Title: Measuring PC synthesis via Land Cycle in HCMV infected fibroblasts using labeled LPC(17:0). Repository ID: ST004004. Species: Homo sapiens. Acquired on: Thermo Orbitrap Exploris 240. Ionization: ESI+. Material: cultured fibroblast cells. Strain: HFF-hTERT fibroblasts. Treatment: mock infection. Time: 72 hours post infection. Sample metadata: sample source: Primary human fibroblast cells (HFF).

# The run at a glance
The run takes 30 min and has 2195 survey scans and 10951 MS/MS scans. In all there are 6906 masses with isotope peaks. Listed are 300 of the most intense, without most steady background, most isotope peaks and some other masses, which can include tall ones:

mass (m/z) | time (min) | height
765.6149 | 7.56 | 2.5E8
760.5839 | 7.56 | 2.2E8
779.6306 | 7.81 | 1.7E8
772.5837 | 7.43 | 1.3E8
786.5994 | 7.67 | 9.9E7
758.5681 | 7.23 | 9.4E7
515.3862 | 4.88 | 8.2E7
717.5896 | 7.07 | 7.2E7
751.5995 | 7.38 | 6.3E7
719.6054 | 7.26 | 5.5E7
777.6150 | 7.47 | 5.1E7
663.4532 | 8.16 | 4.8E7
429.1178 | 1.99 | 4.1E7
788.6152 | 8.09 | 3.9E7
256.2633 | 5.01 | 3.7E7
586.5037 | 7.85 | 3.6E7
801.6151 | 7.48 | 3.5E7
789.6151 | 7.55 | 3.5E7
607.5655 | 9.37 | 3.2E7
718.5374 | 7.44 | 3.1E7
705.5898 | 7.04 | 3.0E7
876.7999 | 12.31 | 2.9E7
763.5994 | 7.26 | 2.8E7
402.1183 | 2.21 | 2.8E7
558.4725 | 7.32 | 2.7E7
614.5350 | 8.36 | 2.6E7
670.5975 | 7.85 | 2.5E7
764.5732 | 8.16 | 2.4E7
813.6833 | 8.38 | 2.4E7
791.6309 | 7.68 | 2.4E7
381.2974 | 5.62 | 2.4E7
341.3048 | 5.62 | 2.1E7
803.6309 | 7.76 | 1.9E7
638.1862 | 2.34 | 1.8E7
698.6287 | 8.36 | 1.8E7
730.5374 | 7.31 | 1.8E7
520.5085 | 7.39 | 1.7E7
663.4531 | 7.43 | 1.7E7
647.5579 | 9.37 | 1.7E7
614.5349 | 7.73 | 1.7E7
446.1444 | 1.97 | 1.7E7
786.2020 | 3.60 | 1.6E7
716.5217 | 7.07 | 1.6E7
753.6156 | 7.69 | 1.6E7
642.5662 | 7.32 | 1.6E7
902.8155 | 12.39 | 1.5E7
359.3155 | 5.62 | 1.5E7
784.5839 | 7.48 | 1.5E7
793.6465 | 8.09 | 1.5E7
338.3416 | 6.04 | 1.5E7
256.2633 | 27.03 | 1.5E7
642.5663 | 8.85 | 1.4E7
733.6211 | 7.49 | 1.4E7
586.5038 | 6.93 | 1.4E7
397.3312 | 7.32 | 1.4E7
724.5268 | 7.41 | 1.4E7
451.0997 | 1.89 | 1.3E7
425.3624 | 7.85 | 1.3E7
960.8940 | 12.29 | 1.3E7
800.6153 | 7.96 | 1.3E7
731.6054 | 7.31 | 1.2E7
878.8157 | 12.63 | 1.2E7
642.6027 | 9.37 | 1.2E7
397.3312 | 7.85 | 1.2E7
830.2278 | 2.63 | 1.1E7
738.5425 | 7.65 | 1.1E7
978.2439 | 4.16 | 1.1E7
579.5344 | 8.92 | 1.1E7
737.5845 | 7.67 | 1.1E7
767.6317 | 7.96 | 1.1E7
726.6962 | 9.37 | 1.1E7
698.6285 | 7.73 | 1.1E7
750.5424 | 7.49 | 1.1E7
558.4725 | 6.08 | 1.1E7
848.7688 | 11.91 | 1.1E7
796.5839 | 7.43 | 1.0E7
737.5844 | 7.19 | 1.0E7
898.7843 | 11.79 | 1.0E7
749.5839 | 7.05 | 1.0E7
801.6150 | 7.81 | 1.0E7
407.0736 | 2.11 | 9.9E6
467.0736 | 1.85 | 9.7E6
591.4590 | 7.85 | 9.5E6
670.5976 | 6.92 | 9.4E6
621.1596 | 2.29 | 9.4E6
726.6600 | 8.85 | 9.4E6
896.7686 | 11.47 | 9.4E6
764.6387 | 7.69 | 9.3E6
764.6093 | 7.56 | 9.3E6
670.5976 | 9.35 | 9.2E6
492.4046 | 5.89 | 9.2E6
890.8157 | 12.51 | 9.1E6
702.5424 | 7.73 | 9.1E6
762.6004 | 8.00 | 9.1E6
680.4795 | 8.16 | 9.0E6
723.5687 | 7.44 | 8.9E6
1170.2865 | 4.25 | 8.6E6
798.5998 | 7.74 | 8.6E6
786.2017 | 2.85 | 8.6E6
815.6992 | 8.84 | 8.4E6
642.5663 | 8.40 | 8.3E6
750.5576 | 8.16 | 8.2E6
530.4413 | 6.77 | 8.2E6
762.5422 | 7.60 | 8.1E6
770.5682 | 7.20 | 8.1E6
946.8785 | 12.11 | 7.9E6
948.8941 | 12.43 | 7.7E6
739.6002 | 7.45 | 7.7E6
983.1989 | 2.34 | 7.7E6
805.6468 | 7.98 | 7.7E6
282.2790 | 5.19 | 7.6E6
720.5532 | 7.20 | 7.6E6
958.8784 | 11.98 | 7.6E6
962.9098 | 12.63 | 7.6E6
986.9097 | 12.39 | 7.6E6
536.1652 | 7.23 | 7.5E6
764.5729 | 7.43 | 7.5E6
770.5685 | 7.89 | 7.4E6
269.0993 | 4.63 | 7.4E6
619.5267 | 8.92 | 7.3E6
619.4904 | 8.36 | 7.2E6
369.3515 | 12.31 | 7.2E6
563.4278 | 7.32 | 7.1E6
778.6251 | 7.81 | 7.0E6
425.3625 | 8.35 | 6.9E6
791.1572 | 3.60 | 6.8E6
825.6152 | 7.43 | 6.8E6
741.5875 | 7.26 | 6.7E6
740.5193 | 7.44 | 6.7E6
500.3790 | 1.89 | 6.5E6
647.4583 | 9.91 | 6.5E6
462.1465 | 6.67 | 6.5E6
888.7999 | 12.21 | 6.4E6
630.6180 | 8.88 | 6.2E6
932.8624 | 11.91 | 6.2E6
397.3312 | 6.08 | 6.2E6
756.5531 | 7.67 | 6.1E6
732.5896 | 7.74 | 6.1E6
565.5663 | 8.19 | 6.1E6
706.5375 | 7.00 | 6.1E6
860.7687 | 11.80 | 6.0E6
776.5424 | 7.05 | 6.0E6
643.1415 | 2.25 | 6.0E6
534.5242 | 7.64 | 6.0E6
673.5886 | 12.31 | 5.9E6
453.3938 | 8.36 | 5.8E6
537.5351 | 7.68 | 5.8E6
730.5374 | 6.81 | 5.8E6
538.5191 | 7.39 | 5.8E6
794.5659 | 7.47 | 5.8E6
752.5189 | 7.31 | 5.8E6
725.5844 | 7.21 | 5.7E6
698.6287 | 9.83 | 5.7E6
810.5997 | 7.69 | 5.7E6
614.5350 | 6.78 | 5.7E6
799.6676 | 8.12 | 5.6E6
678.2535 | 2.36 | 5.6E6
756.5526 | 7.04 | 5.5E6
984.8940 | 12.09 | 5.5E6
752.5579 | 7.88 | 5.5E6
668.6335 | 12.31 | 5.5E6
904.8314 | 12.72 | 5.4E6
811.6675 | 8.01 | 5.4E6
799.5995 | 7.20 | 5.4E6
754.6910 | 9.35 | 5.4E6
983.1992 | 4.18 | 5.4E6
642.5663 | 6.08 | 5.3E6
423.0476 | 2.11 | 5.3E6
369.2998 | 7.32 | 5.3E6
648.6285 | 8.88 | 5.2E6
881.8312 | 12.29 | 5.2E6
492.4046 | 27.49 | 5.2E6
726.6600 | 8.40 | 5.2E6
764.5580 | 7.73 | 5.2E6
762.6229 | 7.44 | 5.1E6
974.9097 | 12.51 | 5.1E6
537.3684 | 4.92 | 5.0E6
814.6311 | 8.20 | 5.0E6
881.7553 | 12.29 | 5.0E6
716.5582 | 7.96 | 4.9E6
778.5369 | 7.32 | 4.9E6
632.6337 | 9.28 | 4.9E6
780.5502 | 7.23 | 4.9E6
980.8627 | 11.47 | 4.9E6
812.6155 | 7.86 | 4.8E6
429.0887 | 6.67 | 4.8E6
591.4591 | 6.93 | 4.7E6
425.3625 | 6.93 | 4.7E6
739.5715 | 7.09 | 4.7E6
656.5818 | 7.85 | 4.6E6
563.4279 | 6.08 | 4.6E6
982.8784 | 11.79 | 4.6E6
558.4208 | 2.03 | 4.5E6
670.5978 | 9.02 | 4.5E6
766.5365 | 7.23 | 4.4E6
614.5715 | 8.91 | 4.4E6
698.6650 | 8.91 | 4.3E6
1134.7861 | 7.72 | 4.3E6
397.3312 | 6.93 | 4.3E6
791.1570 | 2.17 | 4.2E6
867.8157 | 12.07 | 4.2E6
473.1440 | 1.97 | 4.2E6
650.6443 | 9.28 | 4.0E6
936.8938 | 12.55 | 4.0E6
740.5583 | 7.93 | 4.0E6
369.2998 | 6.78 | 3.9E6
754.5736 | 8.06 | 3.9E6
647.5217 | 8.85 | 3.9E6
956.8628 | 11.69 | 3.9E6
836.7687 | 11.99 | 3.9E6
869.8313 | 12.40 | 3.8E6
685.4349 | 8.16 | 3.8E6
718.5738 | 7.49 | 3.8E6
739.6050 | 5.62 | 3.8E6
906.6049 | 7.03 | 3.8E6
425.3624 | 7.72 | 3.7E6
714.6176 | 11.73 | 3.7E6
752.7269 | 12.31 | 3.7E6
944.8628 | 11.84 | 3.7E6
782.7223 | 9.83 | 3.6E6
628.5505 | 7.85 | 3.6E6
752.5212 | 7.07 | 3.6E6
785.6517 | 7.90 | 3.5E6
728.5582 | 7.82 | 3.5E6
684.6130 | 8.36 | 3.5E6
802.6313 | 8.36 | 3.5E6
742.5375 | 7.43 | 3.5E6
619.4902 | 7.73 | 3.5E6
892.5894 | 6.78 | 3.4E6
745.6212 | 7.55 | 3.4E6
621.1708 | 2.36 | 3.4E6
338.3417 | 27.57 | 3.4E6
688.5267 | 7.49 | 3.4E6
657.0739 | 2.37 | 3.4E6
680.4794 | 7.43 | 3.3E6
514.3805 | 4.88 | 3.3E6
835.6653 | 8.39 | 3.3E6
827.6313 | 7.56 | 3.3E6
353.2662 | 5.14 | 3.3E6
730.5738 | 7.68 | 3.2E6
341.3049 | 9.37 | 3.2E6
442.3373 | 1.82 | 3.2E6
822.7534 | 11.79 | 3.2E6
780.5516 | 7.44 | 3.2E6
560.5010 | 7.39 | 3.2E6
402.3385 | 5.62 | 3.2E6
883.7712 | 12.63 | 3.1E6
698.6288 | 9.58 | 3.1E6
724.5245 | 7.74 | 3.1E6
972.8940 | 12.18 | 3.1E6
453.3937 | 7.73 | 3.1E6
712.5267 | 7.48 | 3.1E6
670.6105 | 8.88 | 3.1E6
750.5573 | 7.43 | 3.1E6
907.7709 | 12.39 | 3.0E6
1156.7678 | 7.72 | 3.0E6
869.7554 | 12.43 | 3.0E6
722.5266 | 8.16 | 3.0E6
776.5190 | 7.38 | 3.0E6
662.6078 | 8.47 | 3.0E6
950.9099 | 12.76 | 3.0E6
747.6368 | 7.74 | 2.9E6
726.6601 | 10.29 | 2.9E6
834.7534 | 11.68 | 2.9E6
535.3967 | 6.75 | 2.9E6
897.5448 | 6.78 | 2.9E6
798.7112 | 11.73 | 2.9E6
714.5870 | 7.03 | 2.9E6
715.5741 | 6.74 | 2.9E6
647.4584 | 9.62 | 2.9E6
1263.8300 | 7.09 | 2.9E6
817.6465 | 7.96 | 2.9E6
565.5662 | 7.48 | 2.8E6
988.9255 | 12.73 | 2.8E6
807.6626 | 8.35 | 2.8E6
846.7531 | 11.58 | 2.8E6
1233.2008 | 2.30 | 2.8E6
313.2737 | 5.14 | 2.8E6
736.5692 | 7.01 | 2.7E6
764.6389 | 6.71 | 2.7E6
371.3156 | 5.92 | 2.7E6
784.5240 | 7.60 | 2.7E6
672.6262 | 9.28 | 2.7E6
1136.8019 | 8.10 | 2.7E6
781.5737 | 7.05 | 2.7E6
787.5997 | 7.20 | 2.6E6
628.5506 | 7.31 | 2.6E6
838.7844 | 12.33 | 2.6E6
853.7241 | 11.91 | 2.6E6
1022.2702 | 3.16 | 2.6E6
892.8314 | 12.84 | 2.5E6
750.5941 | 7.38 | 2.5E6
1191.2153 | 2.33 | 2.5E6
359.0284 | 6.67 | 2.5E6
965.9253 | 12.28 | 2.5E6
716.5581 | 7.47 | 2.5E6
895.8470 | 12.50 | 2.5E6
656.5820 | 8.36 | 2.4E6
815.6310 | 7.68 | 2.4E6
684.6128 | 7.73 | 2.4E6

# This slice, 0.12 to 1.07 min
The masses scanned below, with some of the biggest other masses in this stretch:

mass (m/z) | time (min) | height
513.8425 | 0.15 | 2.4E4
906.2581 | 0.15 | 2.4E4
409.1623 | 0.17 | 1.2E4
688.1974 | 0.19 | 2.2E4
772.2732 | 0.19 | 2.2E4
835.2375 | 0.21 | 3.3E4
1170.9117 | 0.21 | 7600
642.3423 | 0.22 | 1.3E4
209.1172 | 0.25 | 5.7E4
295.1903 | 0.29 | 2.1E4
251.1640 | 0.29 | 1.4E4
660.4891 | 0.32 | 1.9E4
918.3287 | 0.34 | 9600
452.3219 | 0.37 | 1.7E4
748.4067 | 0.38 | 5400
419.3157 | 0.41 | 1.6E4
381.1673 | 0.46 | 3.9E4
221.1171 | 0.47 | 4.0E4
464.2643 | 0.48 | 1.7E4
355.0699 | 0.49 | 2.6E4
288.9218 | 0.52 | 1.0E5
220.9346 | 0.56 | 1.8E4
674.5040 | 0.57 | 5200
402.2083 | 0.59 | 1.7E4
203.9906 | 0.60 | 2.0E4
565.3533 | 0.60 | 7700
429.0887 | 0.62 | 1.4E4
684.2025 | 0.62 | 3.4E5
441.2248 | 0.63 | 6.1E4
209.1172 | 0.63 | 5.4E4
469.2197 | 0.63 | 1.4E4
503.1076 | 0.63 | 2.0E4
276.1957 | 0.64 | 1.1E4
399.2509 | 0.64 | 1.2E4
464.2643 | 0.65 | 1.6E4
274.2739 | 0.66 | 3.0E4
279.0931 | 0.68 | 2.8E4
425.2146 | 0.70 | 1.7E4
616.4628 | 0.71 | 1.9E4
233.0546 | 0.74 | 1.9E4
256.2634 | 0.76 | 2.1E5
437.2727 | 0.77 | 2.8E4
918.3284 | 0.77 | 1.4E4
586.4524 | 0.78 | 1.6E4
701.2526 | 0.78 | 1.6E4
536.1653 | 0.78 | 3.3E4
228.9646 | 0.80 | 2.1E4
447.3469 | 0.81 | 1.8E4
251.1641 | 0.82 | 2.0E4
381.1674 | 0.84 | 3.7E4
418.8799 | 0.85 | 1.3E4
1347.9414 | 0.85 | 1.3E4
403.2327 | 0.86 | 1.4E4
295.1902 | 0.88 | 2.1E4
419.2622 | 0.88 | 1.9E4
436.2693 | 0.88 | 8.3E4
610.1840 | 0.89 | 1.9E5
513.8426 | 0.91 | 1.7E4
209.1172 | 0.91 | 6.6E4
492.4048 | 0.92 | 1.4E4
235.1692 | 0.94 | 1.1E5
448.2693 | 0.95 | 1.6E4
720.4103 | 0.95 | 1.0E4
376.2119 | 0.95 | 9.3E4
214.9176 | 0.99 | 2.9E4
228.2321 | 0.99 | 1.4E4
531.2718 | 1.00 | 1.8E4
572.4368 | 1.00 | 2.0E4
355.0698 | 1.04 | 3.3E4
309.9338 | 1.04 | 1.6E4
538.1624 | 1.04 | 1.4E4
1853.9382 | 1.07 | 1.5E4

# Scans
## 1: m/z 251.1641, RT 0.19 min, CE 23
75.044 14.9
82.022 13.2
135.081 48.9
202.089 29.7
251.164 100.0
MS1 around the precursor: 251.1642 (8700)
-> Composition C15H23O3+; not identified further. Estimated probability 0.95.
Peaks:
m/z 251.164 precursor
m/z 135.081 C9H11O+
m/z 75.044 C3H7O2+

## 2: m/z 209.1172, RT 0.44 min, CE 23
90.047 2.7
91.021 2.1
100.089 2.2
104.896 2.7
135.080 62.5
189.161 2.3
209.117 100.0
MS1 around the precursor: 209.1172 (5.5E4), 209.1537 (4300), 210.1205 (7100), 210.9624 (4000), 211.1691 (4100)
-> Composition C12H17O3+; not identified further. Estimated probability 0.96.
Peaks:
m/z 209.117 precursor
m/z 135.080 C9H11O+ (loss of C3H6O2)

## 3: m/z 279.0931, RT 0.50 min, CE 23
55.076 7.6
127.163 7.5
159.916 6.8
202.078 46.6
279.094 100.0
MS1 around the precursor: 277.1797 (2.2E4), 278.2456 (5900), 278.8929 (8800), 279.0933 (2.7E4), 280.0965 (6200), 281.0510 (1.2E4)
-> Tentative composition C18H16OP+.

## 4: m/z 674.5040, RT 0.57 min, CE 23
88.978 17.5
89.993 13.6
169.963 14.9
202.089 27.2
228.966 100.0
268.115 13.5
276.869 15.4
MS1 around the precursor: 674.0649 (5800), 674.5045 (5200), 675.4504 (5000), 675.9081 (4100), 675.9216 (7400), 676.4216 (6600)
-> Likely inorganic or metal-containing ion. Estimated probability 0.65. The spectrum may be mixed.

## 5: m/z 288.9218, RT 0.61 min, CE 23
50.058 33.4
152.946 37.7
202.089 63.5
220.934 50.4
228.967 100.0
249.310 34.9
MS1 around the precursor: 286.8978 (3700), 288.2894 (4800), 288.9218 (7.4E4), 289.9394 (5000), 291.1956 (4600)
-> Likely inorganic or metal-containing ion. Estimated probability 0.80.

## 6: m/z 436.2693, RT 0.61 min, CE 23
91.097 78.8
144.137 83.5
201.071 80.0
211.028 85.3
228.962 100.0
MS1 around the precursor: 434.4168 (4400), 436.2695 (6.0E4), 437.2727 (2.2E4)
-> Tentative composition C24H38NO6+. A better scan would help confirm this.

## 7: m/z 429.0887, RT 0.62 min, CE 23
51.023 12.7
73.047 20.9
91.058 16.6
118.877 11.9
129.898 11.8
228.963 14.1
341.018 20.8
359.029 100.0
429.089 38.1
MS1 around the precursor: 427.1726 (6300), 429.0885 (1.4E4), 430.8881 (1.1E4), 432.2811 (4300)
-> Likely siloxane background ion. Estimated probability 0.95.

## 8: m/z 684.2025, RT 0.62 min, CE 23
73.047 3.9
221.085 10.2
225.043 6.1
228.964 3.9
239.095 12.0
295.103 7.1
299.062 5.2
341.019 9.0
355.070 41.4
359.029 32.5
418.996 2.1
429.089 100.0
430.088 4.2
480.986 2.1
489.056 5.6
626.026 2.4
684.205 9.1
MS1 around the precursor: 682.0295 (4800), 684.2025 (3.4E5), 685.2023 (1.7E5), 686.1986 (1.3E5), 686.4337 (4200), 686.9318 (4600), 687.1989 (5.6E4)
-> Likely siloxane background ion. Estimated probability 0.95.

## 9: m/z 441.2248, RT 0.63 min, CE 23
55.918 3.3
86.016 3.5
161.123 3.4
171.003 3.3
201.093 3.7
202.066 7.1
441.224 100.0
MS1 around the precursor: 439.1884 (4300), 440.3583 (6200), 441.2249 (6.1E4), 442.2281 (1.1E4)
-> Tentative composition C24H34NaO6+. Another ion of the same compound would help confirm this.

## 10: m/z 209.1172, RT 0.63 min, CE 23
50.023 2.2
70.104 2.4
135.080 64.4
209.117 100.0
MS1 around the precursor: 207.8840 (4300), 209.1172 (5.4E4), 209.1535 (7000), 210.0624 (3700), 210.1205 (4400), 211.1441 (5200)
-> Composition C12H17O3+; not identified further. Estimated probability 0.98.
Peaks:
m/z 209.117 precursor
m/z 135.080 C9H11O+ (loss of C3H6O2)

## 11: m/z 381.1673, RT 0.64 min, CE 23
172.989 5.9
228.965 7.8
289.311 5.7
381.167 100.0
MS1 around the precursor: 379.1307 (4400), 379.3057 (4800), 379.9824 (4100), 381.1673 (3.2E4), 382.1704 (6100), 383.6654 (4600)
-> Tentative composition C21H26NaO5+. Another ion of the same compound would help confirm this.

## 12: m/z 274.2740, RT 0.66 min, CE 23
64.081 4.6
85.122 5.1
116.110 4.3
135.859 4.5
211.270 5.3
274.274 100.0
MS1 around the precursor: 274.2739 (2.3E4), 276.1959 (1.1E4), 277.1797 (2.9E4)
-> Tentative composition C16H36NO2+.

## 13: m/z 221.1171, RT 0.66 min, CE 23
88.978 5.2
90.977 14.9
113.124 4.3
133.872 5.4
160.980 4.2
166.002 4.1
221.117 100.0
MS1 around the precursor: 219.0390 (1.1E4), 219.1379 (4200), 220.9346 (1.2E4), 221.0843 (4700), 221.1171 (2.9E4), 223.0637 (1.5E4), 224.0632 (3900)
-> Tentative composition C13H17O3+. May be an in-source fragment.

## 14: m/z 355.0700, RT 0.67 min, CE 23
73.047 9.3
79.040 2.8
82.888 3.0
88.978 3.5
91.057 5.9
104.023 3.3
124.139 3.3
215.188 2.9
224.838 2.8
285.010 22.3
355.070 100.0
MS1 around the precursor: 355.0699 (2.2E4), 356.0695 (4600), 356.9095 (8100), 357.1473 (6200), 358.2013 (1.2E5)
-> Likely siloxane background ion. Estimated probability 0.95.

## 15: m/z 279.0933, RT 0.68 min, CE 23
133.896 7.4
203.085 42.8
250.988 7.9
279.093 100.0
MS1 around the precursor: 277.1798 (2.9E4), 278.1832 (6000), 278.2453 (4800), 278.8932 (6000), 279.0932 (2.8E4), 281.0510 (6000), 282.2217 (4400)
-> Tentative composition C19H16Cl+. Estimated probability 0.60.
Ranked candidates for C19H15Cl [M+H]+:
Triphenylmethyl chloride, ClC(c1ccccc1)(c1ccccc1)c1ccccc1 0.14
not listed 0.86
Peaks:
m/z 279.093 precursor
m/z 203.085 C16H11+ (loss of C3H5Cl)

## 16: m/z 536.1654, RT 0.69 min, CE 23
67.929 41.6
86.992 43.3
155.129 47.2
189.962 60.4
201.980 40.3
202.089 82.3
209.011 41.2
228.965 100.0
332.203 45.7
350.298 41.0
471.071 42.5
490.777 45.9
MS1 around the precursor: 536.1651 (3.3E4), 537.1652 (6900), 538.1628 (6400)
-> Likely siloxane background ion. A better scan would help confirm this. Estimated probability 0.93.

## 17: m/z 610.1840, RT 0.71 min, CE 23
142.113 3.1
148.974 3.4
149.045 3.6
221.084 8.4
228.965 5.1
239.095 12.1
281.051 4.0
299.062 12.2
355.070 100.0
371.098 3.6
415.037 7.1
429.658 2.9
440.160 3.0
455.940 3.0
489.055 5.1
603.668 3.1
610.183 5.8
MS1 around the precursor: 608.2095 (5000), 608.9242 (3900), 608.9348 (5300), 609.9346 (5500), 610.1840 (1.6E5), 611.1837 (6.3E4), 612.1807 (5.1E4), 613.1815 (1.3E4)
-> Likely siloxane background ion. Estimated probability 0.95.

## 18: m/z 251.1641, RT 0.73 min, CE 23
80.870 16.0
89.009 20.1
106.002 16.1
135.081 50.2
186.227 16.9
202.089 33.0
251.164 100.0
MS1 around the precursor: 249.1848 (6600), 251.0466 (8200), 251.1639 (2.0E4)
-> Tentative composition C15H23O3+.

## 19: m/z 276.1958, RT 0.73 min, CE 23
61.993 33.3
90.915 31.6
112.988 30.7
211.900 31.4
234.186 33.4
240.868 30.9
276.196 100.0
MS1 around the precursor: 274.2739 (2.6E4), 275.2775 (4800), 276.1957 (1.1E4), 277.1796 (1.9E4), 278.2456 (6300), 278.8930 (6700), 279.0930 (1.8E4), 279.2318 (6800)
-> Tentative composition C17H26NO2+. Some main peaks are unassigned, so the spectrum may be mixed.

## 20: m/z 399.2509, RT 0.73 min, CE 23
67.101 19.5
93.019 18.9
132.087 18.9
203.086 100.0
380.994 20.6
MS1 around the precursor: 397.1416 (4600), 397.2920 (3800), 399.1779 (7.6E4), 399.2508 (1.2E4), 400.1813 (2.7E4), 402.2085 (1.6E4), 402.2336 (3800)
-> Formula candidates: C18H40O7P+, score 0.10. The spectrum may be mixed.

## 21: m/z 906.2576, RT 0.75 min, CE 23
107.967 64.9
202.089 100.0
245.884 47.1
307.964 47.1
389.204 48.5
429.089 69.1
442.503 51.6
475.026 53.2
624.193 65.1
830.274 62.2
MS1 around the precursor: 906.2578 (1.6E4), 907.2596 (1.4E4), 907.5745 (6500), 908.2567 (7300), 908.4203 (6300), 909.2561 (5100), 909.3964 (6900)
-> Likely siloxane background ion. A better scan would help confirm this. Estimated probability 0.93.

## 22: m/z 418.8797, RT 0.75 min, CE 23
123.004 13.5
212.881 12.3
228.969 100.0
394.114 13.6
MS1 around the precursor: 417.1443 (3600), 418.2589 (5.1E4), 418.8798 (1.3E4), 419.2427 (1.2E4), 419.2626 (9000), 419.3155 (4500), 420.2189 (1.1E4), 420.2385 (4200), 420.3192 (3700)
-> Likely inorganic or metal-containing ion. Estimated probability 0.65. The spectrum may be mixed.

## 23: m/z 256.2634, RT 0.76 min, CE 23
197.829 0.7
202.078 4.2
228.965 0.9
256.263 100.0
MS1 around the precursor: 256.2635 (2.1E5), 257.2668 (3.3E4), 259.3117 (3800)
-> Tentative composition C16H34NO+.

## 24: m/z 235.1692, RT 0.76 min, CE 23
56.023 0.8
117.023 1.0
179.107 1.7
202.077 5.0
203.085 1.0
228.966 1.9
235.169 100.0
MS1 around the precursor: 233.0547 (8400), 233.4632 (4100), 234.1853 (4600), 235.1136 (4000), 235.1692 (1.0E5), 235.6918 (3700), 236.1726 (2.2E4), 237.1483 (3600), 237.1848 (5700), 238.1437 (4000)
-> Tentative composition C15H23O2+.

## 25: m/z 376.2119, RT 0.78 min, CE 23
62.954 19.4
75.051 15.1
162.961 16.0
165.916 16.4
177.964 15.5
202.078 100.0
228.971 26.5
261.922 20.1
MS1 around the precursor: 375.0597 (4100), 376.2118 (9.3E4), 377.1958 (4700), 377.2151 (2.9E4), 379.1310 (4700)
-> Tentative composition C21H30NO5+. A better scan would help confirm this. Some main peaks are unassigned, so the spectrum may be mixed.

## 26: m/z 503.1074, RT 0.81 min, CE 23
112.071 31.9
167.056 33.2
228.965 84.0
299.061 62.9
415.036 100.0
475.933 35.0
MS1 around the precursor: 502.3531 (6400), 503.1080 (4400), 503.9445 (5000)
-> Likely siloxane background ion. A better scan would help confirm this. Estimated probability 0.93.

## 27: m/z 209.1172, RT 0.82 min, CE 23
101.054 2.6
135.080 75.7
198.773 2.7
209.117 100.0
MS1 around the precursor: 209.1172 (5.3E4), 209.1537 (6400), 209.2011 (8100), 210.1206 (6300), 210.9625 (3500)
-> Composition C12H17O3+; not identified further. Estimated probability 0.98.
Peaks:
m/z 209.117 precursor
m/z 135.080 C9H11O+ (loss of C3H6O2)

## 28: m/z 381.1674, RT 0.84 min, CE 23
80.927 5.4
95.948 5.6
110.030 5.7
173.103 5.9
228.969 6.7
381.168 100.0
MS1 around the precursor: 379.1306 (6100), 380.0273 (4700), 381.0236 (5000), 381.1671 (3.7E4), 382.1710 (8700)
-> Tentative composition C21H26NaO5+. Another ion of the same compound would help confirm this.

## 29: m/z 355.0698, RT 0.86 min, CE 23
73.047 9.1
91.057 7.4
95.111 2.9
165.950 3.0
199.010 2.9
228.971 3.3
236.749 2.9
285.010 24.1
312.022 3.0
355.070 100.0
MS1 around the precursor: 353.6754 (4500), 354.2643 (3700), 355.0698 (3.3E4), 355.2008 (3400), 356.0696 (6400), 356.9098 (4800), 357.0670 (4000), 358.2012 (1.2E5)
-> Likely siloxane background ion. Estimated probability 0.95.

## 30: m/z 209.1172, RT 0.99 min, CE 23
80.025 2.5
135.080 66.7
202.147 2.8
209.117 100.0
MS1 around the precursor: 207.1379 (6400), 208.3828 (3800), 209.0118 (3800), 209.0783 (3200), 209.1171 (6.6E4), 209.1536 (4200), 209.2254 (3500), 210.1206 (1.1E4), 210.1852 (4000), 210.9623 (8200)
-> Composition C12H17O3+; not identified further. Estimated probability 0.99.
Ranked candidates for C12H16O3 [M+H]+:
ethyl 2-(4-methoxyphenyl)propanoate, CCOC(=O)C(C)c1ccc(OC)cc1 0.10
not listed 0.90
Peaks:
m/z 209.117 precursor
m/z 135.080 C9H11O+ (loss of C3H6O2)

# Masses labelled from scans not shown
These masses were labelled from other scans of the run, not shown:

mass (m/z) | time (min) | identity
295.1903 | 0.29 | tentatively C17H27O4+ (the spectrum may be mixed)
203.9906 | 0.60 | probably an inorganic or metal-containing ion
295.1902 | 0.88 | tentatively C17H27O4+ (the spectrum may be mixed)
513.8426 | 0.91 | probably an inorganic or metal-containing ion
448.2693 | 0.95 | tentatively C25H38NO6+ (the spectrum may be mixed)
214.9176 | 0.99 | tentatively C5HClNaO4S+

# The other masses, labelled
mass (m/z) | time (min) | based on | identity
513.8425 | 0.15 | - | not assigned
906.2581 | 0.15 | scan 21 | probably a siloxane background ion
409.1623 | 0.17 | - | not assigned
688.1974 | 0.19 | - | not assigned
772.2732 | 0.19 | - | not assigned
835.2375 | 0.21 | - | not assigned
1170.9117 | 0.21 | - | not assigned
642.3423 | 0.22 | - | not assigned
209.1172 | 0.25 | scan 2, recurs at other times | C12H17O3+ (perhaps background, or a peak's tail)
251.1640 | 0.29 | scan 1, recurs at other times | C15H23O3+ (perhaps background, or a peak's tail)
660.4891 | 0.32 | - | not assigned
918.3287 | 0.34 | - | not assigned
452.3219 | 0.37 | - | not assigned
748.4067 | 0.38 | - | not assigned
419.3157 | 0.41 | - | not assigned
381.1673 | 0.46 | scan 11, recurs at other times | tentatively C21H26NaO5+ (perhaps background, or a peak's tail)
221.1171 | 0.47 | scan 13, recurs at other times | tentatively C13H17O3+ (perhaps background, or a peak's tail)
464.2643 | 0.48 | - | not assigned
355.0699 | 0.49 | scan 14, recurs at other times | probably a siloxane background ion (perhaps background, or a peak's tail)
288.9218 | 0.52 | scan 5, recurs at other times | probably an inorganic or metal-containing ion (perhaps background, or a peak's tail)
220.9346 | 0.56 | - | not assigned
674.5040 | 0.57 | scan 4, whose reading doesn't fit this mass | not assigned
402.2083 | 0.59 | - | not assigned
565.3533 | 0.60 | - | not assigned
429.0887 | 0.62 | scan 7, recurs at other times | probably a siloxane background ion (perhaps background, or a peak's tail)
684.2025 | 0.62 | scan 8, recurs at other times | probably a siloxane background ion (perhaps background, or a peak's tail)
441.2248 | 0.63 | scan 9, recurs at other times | tentatively C24H34NaO6+ (perhaps background, or a peak's tail)
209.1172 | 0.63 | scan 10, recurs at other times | C12H17O3+ (perhaps background, or a peak's tail)
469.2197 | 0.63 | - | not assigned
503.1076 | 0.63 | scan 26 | probably a siloxane background ion
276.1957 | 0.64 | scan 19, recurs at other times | tentatively C17H26NO2+ (the spectrum may be mixed) (perhaps background, or a peak's tail)
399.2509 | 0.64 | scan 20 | not assigned
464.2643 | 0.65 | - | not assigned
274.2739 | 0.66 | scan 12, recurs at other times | tentatively C16H36NO2+ (perhaps background, or a peak's tail)
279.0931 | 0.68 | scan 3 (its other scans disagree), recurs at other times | tentatively C18H16OP+ (perhaps background, or a peak's tail)
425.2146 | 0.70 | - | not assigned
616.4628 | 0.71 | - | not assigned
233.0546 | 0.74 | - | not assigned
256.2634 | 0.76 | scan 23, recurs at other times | tentatively C16H34NO+ (perhaps background, or a peak's tail)
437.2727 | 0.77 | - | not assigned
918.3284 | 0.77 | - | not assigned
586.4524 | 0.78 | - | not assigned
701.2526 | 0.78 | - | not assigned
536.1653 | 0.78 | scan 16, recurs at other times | probably a siloxane background ion (perhaps background, or a peak's tail)
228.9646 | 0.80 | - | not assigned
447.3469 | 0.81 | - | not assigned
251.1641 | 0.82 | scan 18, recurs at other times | tentatively C15H23O3+ (perhaps background, or a peak's tail)
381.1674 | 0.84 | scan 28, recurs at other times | tentatively C21H26NaO5+ (perhaps background, or a peak's tail)
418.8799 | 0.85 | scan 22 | probably an inorganic or metal-containing ion
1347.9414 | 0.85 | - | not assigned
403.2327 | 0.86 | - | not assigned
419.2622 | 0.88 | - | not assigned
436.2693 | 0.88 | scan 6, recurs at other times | tentatively C24H38NO6+ (perhaps background, or a peak's tail)
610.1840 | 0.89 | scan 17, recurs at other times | probably a siloxane background ion (perhaps background, or a peak's tail)
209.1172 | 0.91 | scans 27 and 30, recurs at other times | C12H17O3+ (perhaps background, or a peak's tail)
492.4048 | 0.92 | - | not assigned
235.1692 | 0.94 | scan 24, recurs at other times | tentatively C15H23O2+ (perhaps background, or a peak's tail)
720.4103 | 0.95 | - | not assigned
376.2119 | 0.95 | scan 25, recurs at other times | tentatively C21H30NO5+ (the spectrum may be mixed) (perhaps background, or a peak's tail)
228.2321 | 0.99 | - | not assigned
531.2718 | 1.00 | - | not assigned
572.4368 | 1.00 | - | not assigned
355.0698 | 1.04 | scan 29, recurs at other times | probably a siloxane background ion (perhaps background, or a peak's tail)
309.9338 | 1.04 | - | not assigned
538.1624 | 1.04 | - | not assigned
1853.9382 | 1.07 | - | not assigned